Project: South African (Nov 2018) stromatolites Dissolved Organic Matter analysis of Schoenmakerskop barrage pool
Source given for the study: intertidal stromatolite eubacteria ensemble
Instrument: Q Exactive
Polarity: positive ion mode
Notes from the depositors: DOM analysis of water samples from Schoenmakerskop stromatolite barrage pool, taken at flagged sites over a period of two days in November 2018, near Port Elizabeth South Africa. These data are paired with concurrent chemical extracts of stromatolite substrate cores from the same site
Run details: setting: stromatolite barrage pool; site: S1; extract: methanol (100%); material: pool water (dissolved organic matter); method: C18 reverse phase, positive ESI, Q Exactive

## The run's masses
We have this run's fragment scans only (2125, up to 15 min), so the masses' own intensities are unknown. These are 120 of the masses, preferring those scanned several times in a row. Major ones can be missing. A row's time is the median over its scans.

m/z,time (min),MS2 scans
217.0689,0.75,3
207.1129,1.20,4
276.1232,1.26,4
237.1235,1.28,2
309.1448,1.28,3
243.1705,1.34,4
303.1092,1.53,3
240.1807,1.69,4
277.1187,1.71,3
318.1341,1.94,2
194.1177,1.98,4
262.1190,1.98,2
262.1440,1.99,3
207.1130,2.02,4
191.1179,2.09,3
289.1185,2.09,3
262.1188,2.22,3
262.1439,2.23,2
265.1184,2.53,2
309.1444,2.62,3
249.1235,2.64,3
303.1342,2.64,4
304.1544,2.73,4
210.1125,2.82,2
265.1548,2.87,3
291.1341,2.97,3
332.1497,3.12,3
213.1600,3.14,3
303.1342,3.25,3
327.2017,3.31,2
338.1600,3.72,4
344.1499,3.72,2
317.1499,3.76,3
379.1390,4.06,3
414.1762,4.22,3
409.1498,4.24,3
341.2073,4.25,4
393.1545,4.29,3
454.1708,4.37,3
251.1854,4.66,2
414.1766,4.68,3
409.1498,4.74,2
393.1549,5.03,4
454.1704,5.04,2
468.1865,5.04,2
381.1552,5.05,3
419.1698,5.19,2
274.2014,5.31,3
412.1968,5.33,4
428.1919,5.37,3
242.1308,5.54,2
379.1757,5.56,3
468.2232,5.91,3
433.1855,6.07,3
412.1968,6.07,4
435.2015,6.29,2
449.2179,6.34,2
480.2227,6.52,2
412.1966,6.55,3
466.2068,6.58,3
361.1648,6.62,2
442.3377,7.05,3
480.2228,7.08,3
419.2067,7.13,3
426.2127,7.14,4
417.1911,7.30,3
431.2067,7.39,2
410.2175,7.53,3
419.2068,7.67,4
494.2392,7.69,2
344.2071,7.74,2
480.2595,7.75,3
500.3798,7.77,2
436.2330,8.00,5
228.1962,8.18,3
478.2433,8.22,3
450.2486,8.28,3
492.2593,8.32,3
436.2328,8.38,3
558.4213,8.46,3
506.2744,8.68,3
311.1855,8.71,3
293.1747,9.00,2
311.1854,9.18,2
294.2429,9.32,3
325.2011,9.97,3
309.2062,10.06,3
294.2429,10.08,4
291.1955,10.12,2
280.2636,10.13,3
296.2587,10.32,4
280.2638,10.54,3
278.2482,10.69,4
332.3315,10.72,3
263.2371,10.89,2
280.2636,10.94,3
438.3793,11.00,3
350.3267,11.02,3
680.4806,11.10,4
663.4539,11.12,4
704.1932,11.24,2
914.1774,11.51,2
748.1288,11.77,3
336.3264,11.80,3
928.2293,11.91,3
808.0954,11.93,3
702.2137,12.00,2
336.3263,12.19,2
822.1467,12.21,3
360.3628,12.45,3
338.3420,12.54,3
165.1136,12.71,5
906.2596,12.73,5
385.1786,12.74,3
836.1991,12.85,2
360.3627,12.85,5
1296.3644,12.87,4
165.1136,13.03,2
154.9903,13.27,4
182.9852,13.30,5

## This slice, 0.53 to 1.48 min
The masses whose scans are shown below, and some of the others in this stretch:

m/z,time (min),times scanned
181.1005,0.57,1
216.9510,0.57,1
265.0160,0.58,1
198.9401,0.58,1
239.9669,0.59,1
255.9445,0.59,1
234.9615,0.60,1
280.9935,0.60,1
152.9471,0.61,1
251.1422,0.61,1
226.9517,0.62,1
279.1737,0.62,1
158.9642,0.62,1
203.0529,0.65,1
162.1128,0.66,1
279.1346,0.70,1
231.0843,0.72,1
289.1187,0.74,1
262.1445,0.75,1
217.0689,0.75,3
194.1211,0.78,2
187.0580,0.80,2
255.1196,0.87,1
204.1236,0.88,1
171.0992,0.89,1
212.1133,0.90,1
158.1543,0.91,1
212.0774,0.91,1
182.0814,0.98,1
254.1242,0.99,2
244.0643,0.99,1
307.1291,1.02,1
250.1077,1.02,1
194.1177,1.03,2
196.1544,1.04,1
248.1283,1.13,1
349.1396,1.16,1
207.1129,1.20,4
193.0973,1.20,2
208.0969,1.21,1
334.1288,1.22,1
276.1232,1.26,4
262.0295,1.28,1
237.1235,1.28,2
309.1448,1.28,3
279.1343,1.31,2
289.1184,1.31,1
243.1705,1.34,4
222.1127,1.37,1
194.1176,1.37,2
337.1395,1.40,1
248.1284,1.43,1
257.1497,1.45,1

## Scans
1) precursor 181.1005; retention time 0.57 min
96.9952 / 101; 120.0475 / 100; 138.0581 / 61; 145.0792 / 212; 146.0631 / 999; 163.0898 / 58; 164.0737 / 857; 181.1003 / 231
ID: Ion formula C6H17N2O2S+; adduct and structure open.
Peak assignments: 181.1003 = precursor | 164.0737 = C6H14NO2S+ | 163.0898 = C6H15N2OS+ | 146.0631 = C6H12NOS+ | 145.0792 = C6H13N2S+ | 138.0581 = C4H12NO2S+ | 120.0475 = C4H10NOS+

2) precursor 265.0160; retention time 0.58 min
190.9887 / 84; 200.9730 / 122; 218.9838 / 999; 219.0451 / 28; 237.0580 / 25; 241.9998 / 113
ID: Likely metal adduct ion.

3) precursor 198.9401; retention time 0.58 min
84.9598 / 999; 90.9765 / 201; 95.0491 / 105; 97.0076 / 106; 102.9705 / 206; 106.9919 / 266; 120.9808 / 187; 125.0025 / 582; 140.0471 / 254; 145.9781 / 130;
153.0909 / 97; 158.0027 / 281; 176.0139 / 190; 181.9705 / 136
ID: Likely inorganic or metal-containing ion.

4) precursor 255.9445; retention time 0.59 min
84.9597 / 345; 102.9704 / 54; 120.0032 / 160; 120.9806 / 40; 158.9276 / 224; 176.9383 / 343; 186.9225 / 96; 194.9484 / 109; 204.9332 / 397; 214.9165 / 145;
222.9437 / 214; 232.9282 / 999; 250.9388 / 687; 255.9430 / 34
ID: Likely inorganic or metal-containing ion.

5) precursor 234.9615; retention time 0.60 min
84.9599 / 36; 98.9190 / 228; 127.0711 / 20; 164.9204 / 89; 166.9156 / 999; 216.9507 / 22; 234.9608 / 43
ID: Likely inorganic or metal-containing ion.

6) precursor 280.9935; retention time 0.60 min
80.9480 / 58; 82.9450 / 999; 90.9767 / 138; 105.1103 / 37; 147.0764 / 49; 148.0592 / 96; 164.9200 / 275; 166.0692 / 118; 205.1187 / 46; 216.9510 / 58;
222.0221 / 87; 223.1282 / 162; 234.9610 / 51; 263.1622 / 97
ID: Likely inorganic or metal-containing ion. A better scan would help confirm this.

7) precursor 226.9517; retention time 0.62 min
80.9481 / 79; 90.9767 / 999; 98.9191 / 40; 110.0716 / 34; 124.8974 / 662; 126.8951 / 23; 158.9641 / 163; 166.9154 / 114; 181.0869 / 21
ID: Likely salt cluster ion.

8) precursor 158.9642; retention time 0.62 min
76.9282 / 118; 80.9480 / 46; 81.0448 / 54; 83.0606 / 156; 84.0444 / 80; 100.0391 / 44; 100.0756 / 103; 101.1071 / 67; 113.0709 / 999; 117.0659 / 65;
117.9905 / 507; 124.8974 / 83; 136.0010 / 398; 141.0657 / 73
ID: Likely salt cluster ion. A better scan would help confirm this.

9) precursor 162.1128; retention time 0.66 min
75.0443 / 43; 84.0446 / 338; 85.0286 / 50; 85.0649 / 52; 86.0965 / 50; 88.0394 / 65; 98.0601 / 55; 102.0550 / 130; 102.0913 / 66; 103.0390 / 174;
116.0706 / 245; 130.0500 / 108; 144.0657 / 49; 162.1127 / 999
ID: Ion formula C7H16NO3+; adduct and structure open.
Peak assignments: 162.1127 = precursor | 116.0706 = C5H10NO2+ | 103.0390 = C4H7O3+ | 102.0913 = C5H12NO+ | 102.0550 = C4H8NO2+ | 98.0601 = C5H8NO+ | 88.0394 = C3H6NO2+ | 86.0965 = C5H12N+ | 85.0649 = C5H9O+ | 85.0286 = C4H5O2+ | 84.0446 = C4H6NO+ | 75.0443 = C3H7O2+

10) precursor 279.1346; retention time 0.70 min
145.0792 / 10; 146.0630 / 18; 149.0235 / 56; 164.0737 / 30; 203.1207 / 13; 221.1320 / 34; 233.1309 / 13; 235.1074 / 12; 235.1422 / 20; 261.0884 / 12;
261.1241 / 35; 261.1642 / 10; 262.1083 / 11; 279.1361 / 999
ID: Mass differences fit NH3 to 262.1083, H2O to 261.1241.

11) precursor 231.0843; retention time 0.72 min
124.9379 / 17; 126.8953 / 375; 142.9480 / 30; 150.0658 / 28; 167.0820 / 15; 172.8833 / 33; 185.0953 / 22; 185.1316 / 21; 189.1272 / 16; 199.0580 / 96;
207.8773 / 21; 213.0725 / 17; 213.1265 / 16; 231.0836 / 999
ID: Ion formula probably C8H16NaO6+. This spectrum alone may not be enough to confirm it.

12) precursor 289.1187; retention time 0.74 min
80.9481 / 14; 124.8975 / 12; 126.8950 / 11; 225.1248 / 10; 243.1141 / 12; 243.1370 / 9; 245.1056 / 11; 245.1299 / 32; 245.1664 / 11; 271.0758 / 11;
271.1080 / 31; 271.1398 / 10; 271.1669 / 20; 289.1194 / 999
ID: Ion formula probably C15H17N2O4+.

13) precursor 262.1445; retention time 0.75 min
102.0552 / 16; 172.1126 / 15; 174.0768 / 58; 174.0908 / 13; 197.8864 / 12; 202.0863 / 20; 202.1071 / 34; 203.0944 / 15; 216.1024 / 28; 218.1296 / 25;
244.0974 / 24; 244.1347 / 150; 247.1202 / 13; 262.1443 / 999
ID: Mass differences fit H2O to 244.1347, C2H6O to 216.1024. Small ions: 172.1126 C12H14N+, 102.0552 C4H8NO2+.

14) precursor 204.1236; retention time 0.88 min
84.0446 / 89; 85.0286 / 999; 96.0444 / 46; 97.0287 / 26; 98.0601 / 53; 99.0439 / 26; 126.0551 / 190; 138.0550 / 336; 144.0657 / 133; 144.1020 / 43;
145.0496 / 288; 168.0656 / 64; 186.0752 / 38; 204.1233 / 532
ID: Tentatively Acetylcarnitine, CC(=O)OC(CC(=O)O)C[N+](C)(C)C or a related isomer (C9H18NO4, [M]+). Likely class: Fatty Acyls.
Peak assignments: 204.1233 = precursor | 145.0496 = C6H9O4+ | 144.1020 = C7H14NO2+ | 144.0657 = C6H10NO3+ | 138.0550 = C7H8NO2+ | 126.0551 = C6H8NO2+ | 98.0601 = C5H8NO+ | 96.0444 = C5H6NO+ | 85.0286 = C4H5O2+ | 84.0446 = C4H6NO+

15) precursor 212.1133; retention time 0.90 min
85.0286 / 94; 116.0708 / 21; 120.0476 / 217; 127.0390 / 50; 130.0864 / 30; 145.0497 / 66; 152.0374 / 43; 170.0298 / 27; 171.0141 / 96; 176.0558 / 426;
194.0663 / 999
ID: Ion formula C7H18NO6+; adduct and structure open. A better scan would help confirm this. Some main peaks are unassigned, so the spectrum may be mixed.

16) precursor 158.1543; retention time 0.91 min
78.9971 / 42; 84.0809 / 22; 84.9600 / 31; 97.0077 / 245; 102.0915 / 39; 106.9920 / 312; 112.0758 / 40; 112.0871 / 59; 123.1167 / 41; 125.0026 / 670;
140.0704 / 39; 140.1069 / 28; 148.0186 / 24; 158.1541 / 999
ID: Ion formula probably C9H20NO+.

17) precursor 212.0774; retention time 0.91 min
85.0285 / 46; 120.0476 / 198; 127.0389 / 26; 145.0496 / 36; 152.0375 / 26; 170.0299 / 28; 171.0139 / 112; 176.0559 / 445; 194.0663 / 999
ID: Formula candidates: C7H18NO2S2+ 0.29. Mass differences fit H2O to 194.0663, 2 H2O to 176.0559.

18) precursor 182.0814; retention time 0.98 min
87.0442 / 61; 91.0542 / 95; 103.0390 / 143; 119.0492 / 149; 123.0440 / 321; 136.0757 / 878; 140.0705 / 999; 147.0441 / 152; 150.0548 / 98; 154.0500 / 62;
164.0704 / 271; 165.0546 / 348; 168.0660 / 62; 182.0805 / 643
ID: Ion formula C9H12NO3+; adduct and structure open.
Peak assignments: 182.0805 = precursor | 168.0660 = C8H10NO3+ | 165.0546 = C9H9O3+ | 164.0704 = C9H10NO2+ | 154.0500 = C7H8NO3+ | 150.0548 = C8H8NO2+ | 147.0441 = C9H7O2+ | 140.0705 = C7H10NO2+ | 136.0757 = C8H10NO+ | 123.0440 = C7H7O2+ | 119.0492 = C8H7O+ | 103.0390 = C4H7O3+ | 91.0542 = C7H7+ | 87.0442 = C4H7O2+

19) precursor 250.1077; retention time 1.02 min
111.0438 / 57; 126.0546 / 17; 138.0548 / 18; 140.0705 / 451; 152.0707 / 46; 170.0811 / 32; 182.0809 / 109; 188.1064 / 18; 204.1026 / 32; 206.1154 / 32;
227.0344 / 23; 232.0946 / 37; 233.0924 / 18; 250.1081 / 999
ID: Ion formula probably C13H16NO4+.
Peak assignments: 250.1081 = precursor | 204.1026 = C12H14NO2+ | 188.1064 = C12H14NO+ | 182.0809 = C9H12NO3+ | 170.0811 = C8H12NO3+ | 152.0707 = C8H10NO2+ | 140.0705 = C7H10NO2+ | 111.0438 = C6H7O2+

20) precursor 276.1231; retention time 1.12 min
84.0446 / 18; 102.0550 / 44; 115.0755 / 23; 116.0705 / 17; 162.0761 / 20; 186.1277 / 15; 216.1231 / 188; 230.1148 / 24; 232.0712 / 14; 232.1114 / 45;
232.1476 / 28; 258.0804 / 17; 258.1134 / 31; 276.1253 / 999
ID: Formula candidates: C15H18NO4+ 0.91. Top candidate: [M+H]+ of C15H17NO4. If C15H18NO4+: fragment formulas: 258.1134 C15H16NO3+, 186.1277 C13H16N+, 162.0761 C6H12NO4+, 116.0705 C5H10NO2+, 115.0755 C6H11O2+, 102.0550 C4H8NO2+, 84.0446 C4H6NO+. Mass differences fit H2O to 258.1134.

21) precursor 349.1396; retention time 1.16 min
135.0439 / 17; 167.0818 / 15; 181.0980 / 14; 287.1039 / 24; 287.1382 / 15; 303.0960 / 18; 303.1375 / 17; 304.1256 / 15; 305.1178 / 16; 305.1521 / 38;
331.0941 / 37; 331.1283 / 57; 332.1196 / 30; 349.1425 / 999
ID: Mass differences fit H2O to 331.1283. Small ions: 167.0818 C8H11N2O2+.

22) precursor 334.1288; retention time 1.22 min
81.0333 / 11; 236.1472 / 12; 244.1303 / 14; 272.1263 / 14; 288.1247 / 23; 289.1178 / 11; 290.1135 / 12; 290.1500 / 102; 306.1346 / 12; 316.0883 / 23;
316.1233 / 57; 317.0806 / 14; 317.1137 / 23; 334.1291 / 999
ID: Ion formula probably C17H20NO6+.

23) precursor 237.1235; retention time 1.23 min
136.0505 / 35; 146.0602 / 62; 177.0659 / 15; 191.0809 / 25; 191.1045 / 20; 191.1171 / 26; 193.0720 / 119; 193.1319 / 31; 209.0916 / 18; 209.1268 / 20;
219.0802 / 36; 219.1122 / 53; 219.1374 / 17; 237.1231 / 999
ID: Ion formula probably C12H17N2O3+. A better scan would help confirm this.

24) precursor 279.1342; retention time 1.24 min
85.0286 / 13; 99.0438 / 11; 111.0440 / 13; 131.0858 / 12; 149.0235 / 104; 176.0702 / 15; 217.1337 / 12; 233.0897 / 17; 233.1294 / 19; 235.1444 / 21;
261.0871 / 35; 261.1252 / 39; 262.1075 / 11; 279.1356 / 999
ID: Mass differences fit NH3 to 262.1075, CO2 to 235.1444, CH2O2 to 233.1294. Small ions: 131.0858 C10H11+, 111.0440 C6H7O2+, 99.0438 C5H7O2+, 85.0286 C4H5O2+.

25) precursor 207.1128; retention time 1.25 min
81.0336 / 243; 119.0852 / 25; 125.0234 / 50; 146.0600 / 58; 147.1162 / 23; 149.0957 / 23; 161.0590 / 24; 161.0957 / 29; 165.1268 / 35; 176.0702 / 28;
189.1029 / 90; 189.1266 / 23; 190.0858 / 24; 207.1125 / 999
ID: Ion formula C11H15N2O2+; adduct and structure open.
Peak assignments: 207.1125 = precursor | 190.0858 = C11H12NO2+ | 189.1029 = C11H13N2O+ | 176.0702 = C10H10NO2+ | 161.0590 = C10H9O2+ | 149.0957 = C10H13O+ | 146.0600 = C9H8NO+ | 119.0852 = C9H11+ | 81.0336 = C5H5O+

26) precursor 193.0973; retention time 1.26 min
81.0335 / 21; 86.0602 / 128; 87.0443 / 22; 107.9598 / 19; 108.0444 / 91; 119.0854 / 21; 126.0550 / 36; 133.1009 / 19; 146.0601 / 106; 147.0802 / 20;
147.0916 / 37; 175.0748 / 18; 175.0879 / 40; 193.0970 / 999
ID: Ion formula C10H13N2O2+; adduct and structure open.
Peak assignments: 193.0970 = precursor | 147.0916 = C9H11N2+ | 146.0601 = C9H8NO+ | 126.0550 = C6H8NO2+ | 119.0854 = C9H11+ | 108.0444 = C6H6NO+ | 87.0443 = C4H7O2+ | 86.0602 = C4H8NO+ | 81.0335 = C5H5O+

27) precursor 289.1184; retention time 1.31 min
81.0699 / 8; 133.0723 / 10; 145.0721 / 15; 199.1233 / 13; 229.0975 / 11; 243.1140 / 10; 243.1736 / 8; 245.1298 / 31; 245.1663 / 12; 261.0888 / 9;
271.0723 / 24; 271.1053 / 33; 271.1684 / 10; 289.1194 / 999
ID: C15H17N2O4+; most likely C15H16N2O4 as [M+H]+. No structure assigned.

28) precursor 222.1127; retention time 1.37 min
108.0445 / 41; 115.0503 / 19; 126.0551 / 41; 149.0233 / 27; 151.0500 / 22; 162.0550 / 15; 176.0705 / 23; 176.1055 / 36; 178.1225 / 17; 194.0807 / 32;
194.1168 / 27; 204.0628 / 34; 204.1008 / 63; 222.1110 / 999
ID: C12H16NO3+; most likely C12H15NO3 as [M+H]+. No structure assigned.
Peak assignments: 222.1110 = precursor | 194.1168 = C11H16NO2+ | 194.0807 = C10H12NO3+ | 178.1225 = C11H16NO+ | 176.0705 = C10H10NO2+ | 162.0550 = C9H8NO2+ | 149.0233 = C8H5O3+ | 126.0551 = C6H8NO2+ | 108.0445 = C6H6NO+

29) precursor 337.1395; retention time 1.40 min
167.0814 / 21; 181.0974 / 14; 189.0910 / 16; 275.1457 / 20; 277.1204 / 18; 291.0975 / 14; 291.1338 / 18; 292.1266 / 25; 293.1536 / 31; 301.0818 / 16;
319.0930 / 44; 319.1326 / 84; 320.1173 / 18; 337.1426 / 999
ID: Mass differences fit CH2O2 to 291.1338, C2H6O to 291.0975. Small ions: 167.0814 C8H11N2O2+.

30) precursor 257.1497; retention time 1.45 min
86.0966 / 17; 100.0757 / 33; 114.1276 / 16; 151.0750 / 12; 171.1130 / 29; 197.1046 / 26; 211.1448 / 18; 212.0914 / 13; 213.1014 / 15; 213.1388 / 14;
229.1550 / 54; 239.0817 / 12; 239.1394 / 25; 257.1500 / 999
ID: Ion formula probably C12H21N2O4+.
Peak assignments: 257.1500 = precursor | 239.1394 = C12H19N2O3+ | 229.1550 = C11H21N2O3+ | 212.0914 = C10H14NO4+ | 211.1448 = C11H19N2O2+ | 197.1046 = C10H15NO3+• | 171.1130 = C8H15N2O2+ | 151.0750 = C9H11O2+ | 114.1276 = C7H16N+ | 100.0757 = C5H10NO+ | 86.0966 = C5H12N+

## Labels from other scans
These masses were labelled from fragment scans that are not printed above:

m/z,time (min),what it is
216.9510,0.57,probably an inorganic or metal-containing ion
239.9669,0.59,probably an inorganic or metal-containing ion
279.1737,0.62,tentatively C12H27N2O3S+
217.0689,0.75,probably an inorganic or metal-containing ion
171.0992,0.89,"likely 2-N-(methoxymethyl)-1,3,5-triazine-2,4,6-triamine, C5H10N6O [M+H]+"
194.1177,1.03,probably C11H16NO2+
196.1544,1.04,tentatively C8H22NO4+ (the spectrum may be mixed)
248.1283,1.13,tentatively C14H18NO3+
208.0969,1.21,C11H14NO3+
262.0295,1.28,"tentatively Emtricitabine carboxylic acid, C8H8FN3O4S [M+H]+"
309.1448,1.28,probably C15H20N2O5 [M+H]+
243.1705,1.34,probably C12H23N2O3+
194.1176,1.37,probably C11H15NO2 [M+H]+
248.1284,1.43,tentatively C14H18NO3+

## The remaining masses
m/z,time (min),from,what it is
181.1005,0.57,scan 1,C6H17N2O2S+
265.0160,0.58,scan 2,probably a metal adduct ion
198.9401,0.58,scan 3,probably an inorganic or metal-containing ion
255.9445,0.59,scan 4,probably an inorganic or metal-containing ion
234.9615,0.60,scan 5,probably an inorganic or metal-containing ion
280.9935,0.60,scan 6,probably an inorganic or metal-containing ion
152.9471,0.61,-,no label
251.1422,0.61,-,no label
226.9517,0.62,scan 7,probably a salt cluster ion
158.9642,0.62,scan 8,probably a salt cluster ion
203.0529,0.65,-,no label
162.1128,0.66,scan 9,C7H16NO3+
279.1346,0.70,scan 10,no label
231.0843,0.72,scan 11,tentatively C8H16NaO6+
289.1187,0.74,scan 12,tentatively C15H17N2O4+
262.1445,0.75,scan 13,no label
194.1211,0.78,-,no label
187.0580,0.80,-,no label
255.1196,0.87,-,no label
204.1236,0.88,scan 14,"tentatively Acetylcarnitine or an isomer, C9H18NO4 [M]+"
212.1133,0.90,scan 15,probably C7H18NO6+ (the spectrum may be mixed)
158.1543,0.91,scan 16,tentatively C9H20NO+
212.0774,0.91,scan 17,no label
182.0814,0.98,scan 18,C9H12NO3+
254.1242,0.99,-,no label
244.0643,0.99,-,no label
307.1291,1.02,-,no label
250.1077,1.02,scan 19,tentatively C13H16NO4+
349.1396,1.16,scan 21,no label
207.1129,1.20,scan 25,C11H15N2O2+
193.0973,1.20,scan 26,C10H13N2O2+
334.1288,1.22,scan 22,tentatively C17H20NO6+
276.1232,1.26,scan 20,no label
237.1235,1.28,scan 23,tentatively C12H17N2O3+
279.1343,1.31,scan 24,no label
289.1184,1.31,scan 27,probably C15H16N2O4 [M+H]+
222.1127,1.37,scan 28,probably C12H15NO3 [M+H]+
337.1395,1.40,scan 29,no label
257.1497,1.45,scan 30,tentatively C12H21N2O4+